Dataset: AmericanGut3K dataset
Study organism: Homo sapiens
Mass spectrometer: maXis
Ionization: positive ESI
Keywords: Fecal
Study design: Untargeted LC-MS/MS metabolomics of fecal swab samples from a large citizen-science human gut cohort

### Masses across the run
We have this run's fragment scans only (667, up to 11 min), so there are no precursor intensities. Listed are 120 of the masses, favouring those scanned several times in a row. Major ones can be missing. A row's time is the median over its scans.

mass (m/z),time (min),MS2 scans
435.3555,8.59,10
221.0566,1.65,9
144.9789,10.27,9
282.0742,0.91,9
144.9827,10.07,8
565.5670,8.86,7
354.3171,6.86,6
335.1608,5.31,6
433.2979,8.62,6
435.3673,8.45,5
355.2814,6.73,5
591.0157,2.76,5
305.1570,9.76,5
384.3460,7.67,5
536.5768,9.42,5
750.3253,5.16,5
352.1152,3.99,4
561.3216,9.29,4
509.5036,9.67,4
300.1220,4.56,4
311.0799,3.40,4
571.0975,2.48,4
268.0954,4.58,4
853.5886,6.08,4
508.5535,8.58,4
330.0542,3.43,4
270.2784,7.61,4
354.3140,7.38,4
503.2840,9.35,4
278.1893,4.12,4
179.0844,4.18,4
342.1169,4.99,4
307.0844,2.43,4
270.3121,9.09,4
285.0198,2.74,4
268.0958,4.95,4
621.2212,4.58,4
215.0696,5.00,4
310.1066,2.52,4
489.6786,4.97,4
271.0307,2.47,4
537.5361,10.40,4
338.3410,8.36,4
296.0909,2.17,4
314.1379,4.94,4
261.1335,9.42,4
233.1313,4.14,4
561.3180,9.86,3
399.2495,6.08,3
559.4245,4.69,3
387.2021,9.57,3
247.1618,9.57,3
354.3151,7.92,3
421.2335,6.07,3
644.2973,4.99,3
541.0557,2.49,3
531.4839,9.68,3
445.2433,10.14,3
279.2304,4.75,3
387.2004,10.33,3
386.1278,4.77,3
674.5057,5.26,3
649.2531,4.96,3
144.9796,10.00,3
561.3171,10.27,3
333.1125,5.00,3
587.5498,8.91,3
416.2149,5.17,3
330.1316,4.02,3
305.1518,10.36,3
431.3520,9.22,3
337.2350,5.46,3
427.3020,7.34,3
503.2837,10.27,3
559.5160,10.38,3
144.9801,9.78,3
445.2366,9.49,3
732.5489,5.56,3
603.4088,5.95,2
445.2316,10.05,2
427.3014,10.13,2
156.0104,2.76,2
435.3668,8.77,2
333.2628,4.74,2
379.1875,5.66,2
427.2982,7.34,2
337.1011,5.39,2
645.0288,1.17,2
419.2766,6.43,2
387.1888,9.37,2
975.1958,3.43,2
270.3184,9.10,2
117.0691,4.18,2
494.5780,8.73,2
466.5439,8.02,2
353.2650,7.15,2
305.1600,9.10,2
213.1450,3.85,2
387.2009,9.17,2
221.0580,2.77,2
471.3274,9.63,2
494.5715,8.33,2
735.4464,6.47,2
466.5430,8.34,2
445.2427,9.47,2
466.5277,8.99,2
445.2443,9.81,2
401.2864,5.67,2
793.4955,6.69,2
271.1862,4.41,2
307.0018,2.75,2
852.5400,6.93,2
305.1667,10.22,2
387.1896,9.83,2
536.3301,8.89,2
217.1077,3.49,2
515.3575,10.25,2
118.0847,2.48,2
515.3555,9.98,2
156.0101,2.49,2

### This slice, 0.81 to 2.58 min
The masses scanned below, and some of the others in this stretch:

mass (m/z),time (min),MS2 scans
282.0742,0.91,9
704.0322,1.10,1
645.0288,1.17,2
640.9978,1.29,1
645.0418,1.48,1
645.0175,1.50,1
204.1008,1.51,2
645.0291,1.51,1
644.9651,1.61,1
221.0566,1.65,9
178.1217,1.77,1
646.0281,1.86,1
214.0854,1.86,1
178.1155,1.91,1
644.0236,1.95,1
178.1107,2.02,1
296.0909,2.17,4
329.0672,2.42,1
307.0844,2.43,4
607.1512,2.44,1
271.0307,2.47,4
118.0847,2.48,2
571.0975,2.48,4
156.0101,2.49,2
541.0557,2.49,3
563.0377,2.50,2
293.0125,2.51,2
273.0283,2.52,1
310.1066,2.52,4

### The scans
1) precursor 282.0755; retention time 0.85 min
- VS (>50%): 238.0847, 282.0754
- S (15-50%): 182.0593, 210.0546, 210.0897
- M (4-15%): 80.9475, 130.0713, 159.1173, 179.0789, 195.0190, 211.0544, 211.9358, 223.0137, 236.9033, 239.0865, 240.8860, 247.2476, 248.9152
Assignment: C16H12NO4+; most likely C16H11NO4 as [M+H]+. No structure assigned. A better scan would help confirm this. Estimated probability 0.76.
Peak formulas, by exact mass:
m/z 182.0593 C12H8NO+ (C4H4O3 lost)
m/z 210.0546 C13H8NO2+ (C3H4O2 lost)
m/z 210.0897 C14H12NO+ (C2O3 lost)
m/z 238.0847 C15H12NO2+ (CO2 lost)
m/z 282.0754 precursor

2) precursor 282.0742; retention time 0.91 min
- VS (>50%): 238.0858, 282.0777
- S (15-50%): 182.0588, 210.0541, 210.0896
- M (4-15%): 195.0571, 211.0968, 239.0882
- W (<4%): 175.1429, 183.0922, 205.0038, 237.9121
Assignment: Formula candidates: C16H12NO4+ 0.20.

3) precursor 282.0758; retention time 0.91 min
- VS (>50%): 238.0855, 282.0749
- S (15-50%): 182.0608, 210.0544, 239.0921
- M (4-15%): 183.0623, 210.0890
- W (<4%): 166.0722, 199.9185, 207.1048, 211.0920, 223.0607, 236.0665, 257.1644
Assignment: C16H12NO4+; most likely C16H11NO4 as [M+H]+. No structure assigned. A better scan would help confirm this. Estimated probability 0.76.
Peak formulas, by exact mass:
m/z 182.0608 C12H8NO+ (C4H4O3 lost)
m/z 210.0544 C13H8NO2+ (C3H4O2 lost)
m/z 238.0855 C15H12NO2+ (CO2 lost)
m/z 282.0749 precursor

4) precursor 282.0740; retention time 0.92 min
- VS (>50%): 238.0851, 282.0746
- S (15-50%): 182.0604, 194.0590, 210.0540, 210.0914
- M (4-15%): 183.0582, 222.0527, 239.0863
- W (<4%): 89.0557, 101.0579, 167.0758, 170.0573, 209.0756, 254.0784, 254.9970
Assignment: Best ion formula, uncertain: C16H12NO4+. Estimated probability 0.81.
Peak formulas, by exact mass:
m/z 182.0604 C12H8NO+ (C4H4O3 lost)
m/z 194.0590 C13H8NO+ (C3H4O3 lost)
m/z 210.0540 C13H8NO2+ (C3H4O2 lost)
m/z 210.0914 C14H12NO+ (C2O3 lost)
m/z 238.0851 C15H12NO2+ (CO2 lost)
m/z 282.0746 precursor

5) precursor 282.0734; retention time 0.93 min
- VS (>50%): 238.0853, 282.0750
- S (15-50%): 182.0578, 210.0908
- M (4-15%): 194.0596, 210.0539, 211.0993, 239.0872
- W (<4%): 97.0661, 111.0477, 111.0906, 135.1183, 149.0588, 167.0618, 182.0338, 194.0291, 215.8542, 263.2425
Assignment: Best ion formula, uncertain: C16H12NO4+. Estimated probability 0.75.
Peak formulas, by exact mass:
m/z 194.0596 C13H8NO+ (C3H4O3 lost)
m/z 210.0539 C13H8NO2+ (C3H4O2 lost)
m/z 210.0908 C14H12NO+ (C2O3 lost)
m/z 238.0853 C15H12NO2+ (CO2 lost)
m/z 282.0750 precursor

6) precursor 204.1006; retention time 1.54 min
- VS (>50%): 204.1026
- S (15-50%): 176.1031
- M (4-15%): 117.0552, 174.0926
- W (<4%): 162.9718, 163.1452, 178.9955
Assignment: Best ion formula, uncertain: C12H14NO2+. A better scan would help confirm this.

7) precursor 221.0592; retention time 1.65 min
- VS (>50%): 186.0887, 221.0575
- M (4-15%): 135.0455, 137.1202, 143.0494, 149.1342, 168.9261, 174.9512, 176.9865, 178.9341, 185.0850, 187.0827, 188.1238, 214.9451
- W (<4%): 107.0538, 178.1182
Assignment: Ion formula C10H10ClN4+; adduct and structure open. A better scan would help confirm this.

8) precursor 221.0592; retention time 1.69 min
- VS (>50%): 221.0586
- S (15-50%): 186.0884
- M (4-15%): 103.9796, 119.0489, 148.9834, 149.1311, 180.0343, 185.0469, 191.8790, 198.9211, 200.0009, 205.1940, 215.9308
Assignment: Ion formula C10H10ClN4+; adduct and structure open. A better scan would help confirm this.

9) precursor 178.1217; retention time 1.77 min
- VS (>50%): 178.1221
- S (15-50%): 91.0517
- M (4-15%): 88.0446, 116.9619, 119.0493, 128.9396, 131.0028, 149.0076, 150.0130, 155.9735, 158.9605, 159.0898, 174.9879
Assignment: Ion formula C11H16NO+; adduct and structure open. A better scan would help confirm this.

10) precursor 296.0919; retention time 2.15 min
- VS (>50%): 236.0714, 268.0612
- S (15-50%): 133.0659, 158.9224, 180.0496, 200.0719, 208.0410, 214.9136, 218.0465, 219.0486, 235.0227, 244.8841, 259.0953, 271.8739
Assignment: Losses from the precursor: C2H4 to 268.0612, C2H4O2 to 236.0714.

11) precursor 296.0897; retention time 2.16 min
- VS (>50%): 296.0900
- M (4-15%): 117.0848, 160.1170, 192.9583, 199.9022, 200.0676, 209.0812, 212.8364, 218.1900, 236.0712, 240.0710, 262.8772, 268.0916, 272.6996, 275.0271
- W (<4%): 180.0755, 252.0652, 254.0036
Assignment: Best ion formula, uncertain: C15H15NNaO4+.

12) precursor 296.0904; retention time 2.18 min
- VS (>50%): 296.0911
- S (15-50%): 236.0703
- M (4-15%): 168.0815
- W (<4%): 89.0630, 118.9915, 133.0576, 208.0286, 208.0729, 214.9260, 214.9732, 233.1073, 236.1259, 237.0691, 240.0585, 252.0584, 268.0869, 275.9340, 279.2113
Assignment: Best ion formula, uncertain: C17H14NO4+. A better scan would help confirm this.

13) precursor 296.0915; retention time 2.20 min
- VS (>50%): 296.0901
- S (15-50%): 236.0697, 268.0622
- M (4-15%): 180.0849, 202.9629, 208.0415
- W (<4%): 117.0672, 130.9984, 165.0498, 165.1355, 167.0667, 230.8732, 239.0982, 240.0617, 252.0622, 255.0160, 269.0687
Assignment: Best ion formula, uncertain: C17H14NO4+.

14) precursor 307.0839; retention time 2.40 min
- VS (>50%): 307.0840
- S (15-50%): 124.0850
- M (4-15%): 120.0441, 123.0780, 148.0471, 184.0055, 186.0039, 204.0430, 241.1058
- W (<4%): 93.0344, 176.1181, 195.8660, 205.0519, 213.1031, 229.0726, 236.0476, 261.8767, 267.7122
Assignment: Best ion formula, uncertain: C13H15N4O3S+. A better scan would help confirm this.

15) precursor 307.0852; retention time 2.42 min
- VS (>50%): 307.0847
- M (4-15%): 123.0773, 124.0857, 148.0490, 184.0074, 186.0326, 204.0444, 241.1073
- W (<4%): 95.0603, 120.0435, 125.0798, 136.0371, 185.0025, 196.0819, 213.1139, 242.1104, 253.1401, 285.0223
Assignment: [M+H]+ of C13H14N4O3S; best candidate, uncertain: Cc1cc(C)nc(NS(=O)(=O)c2ccc(NC=O)cc2)n1. Estimated probability 0.69. Likely class: Benzene and substituted derivatives.
Ranked candidates for C13H14N4O3S [M+H]+:
Cc1cc(C)nc(NS(=O)(=O)c2ccc(NC=O)cc2)n1 69%
not listed 31%
Peak formulas, by exact mass:
m/z 95.0603 C5H7N2+
m/z 120.0435 C7H6NO+ (C6H9N3O2S lost)
m/z 124.0857 C6H10N3+ (C7H5NO3S lost)
m/z 136.0371 C5H4N4O+•
m/z 186.0326 C6H8N3O2S+ (C7H7NO lost)
m/z 204.0444 C6H10N3O3S+ (C7H5N lost)
m/z 213.1139 C12H13N4+ (CH2O3S lost)
m/z 241.1073 C13H13N4O+ (H2O2S lost)
m/z 307.0847 precursor

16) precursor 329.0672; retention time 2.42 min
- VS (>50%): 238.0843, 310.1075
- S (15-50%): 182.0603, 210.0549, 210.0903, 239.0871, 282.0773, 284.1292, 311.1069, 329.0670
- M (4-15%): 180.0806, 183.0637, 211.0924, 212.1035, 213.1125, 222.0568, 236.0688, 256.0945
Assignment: Comes out with scan 15, and together they fit one molecule, C13H14N4O3S, as [M+H]+ there and [M+Na]+ here. That would make the ion C13H14N4NaO3S+.

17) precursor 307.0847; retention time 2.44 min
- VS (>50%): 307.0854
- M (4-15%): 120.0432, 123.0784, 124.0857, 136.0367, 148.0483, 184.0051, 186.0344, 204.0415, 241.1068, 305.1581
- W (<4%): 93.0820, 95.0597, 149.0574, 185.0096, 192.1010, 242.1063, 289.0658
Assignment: [M+H]+ of C13H14N4O3S; best candidate, uncertain: Cc1cc(C)nc(NS(=O)(=O)c2ccc(NC=O)cc2)n1. Estimated probability 0.70.
Ranked candidates for C13H14N4O3S [M+H]+:
Cc1cc(C)nc(NS(=O)(=O)c2ccc(NC=O)cc2)n1 70%
not listed 30%
Peak formulas, by exact mass:
m/z 95.0597 C5H7N2+
m/z 123.0784 C6H9N3+•
m/z 124.0857 C6H10N3+ (C7H5NO3S lost)
m/z 136.0367 C5H4N4O+•
m/z 149.0574 C7H7N3O+•
m/z 184.0051 C7H6NO3S+ (C6H9N3 lost)
m/z 186.0344 C8H10O3S+•
m/z 192.1010 C11H14NO2+ (C2HN3OS lost)
m/z 241.1068 C13H13N4O+ (H2O2S lost)
m/z 307.0854 precursor

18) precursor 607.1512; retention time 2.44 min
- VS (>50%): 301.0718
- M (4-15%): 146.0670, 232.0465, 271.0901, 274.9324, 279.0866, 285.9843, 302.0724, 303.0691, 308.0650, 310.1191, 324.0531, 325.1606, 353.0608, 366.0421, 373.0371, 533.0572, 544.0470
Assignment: Formula candidates: C25H27N4O14+ 0.08.

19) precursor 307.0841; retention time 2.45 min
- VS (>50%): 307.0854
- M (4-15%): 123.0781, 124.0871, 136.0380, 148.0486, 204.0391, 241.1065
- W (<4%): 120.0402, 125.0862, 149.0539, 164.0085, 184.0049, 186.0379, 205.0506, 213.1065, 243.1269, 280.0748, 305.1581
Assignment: C13H15N4O3S+; most likely C13H14N4O3S as [M+H]+. No structure assigned. A better scan would help confirm this. Estimated probability 0.88.
Ranked candidates for C13H14N4O3S [M+H]+:
Cc1cc(C)nc(NS(=O)(=O)c2ccc(NC=O)cc2)n1 16%
formylsulfamethin, Cc1cc(NS(=O)(=O)c2ccc(NC=O)cc2)nc(C)n1 7%
C=Nc1ccc(S(=O)(=O)Nc2nc(C)cc(C)n2)cc1O (in silico) 7%
not listed 70%
Peak formulas, by exact mass:
m/z 123.0781 C6H9N3+•
m/z 124.0871 C6H10N3+ (C7H5NO3S lost)
m/z 184.0049 C7H6NO3S+ (C6H9N3 lost)
m/z 186.0379 C11H8NS+ (C2H7N3O3 lost)
m/z 204.0391 C9H6N3O3+ (C4H9NS lost)
m/z 241.1065 C13H13N4O+ (H2O2S lost)
m/z 280.0748 C12H14N3O3S+ (HCN lost)
m/z 307.0854 precursor

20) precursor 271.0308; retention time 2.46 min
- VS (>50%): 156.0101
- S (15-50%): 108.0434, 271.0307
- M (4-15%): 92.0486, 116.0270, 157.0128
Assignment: Level 2: sulfamethizole | C9H10N4O2S2 | [M+H]+ | Cc1nnc(NS(=O)(=O)c2ccc(N)cc2)s1. Class: Benzenoids > Benzene and substituted derivatives.
Peak formulas, by exact mass:
m/z 92.0486 C6H6N+ (*c1ccc(N)cc1)
m/z 108.0434 C6H6NO+ (C3H5N3OS2 lost)
m/z 116.0270 C3H6N3S+ (C6H5NO2S lost)
m/z 156.0101 C6H6NO2S+ (*S(=O)(=O)c1ccc(N)cc1)
m/z 271.0307 precursor

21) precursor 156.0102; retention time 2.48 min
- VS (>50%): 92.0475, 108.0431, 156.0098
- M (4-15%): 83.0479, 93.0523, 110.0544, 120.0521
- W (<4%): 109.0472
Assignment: Best ion formula, uncertain: C6H6NO2S+. A better scan would help confirm this.

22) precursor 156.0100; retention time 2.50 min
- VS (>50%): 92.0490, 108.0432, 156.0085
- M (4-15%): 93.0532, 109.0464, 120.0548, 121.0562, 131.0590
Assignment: Small ions: 92.0490 C6H6N+.

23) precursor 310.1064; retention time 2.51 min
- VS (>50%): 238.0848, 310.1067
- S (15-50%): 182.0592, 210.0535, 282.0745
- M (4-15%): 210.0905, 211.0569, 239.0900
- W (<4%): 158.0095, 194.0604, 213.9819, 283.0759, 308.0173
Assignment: Best ion formula, uncertain: C18H16NO4+. Estimated probability 0.58.
Peak formulas, by exact mass:
m/z 182.0592 C12H8NO+ (C6H8O3 lost)
m/z 194.0604 C13H8NO+ (C5H8O3 lost)
m/z 210.0535 C13H8NO2+ (C5H8O2 lost)
m/z 210.0905 C14H12NO+ (C4H4O3 lost)
m/z 238.0848 C15H12NO2+ (C3H4O2 lost)
m/z 282.0745 C16H12NO4+ (C2H4 lost)
m/z 310.1067 precursor

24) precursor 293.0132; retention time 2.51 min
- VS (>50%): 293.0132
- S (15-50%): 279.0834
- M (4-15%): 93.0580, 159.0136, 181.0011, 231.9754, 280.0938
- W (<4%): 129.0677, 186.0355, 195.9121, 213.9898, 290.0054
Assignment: Elutes with scan 20, and the two masses fit one molecule, C9H10N4O2S2, as [M+H]+ there and [M+Na]+ here. The ion is then C9H10N4NaO2S2+.

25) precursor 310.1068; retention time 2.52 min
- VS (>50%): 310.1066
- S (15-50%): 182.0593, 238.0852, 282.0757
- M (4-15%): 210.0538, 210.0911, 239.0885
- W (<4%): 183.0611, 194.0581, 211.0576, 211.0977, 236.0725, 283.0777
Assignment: Best ion formula, uncertain: C18H16NO4+. Estimated probability 0.58.
Peak formulas, by exact mass:
m/z 182.0593 C12H8NO+ (C6H8O3 lost)
m/z 210.0538 C13H8NO2+ (C5H8O2 lost)
m/z 210.0911 C14H12NO+ (C4H4O3 lost)
m/z 238.0852 C15H12NO2+ (C3H4O2 lost)
m/z 282.0757 C16H12NO4+ (C2H4 lost)
m/z 310.1066 precursor

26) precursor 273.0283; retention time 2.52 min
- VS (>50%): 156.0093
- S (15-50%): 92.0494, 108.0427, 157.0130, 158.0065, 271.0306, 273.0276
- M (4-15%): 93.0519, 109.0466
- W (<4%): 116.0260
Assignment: Formula candidates: C8H9N4O5S+ 0.18. Small ions: 92.0494 C6H6N+.

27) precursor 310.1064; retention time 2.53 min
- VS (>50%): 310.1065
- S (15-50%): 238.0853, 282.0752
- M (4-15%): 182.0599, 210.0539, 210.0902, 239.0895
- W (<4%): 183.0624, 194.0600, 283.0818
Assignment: Best ion formula, uncertain: C18H16NO4+. Estimated probability 0.58.
Peak formulas, by exact mass:
m/z 182.0599 C12H8NO+ (C6H8O3 lost)
m/z 194.0600 C13H8NO+ (C5H8O3 lost)
m/z 210.0539 C13H8NO2+ (C5H8O2 lost)
m/z 210.0902 C14H12NO+ (C4H4O3 lost)
m/z 238.0853 C15H12NO2+ (C3H4O2 lost)
m/z 282.0752 C16H12NO4+ (C2H4 lost)
m/z 310.1065 precursor

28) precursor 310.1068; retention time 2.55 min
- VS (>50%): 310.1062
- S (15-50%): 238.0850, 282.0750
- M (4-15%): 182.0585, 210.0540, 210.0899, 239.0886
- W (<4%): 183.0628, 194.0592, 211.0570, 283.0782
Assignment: Best ion formula, uncertain: C18H16NO4+. Estimated probability 0.58.
Peak formulas, by exact mass:
m/z 182.0585 C12H8NO+ (C6H8O3 lost)
m/z 194.0592 C13H8NO+ (C5H8O3 lost)
m/z 210.0540 C13H8NO2+ (C5H8O2 lost)
m/z 210.0899 C14H12NO+ (C4H4O3 lost)
m/z 238.0850 C15H12NO2+ (C3H4O2 lost)
m/z 282.0750 C16H12NO4+ (C2H4 lost)
m/z 310.1062 precursor

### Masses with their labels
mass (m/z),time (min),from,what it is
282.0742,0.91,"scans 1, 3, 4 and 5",probably C16H11NO4 [M+H]+
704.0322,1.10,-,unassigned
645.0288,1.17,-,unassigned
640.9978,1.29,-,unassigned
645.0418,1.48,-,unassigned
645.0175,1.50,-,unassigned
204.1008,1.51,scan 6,tentatively C12H14NO2+
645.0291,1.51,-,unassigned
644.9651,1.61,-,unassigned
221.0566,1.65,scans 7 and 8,probably C10H10ClN4+
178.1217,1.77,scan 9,probably C11H16NO+
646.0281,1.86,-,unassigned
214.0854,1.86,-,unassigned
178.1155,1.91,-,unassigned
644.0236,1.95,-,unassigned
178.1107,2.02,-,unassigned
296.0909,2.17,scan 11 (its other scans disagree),tentatively C15H15NNaO4+
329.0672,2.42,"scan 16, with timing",probably [M+Na]+ of the molecule that gives 307.0844 (tentatively Cc1cc(C)nc(NS(=O)(=O)c2ccc(NC=O)cc2)n1)
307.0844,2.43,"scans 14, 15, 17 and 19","tentatively Cc1cc(C)nc(NS(=O)(=O)c2ccc(NC=O)cc2)n1, C13H14N4O3S [M+H]+"
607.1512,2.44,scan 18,unassigned
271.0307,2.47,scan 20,"putatively sulfamethizole, C9H10N4O2S2 [M+H]+, often an added standard"
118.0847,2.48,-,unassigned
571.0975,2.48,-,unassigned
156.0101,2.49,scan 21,tentatively C6H6NO2S+
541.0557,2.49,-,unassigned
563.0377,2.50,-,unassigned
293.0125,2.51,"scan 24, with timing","probably [M+Na]+ of the molecule that gives 271.0307 (putatively sulfamethizole), often an added standard"
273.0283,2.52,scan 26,unassigned
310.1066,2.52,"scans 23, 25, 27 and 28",tentatively C18H16NO4+

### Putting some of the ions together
- At 2.43 min, 2 masses probably come from one molecule, tentatively Cc1cc(C)nc(NS(=O)(=O)c2ccc(NC=O)cc2)n1 (C13H14N4O3S): 307.0844 [M+H]+ and 329.0672 [M+Na]+.
- At 2.47 min, 2 masses probably come from one molecule, putatively sulfamethizole (C9H10N4O2S2), often an added standard: 271.0307 [M+H]+ and 293.0125 [M+Na]+.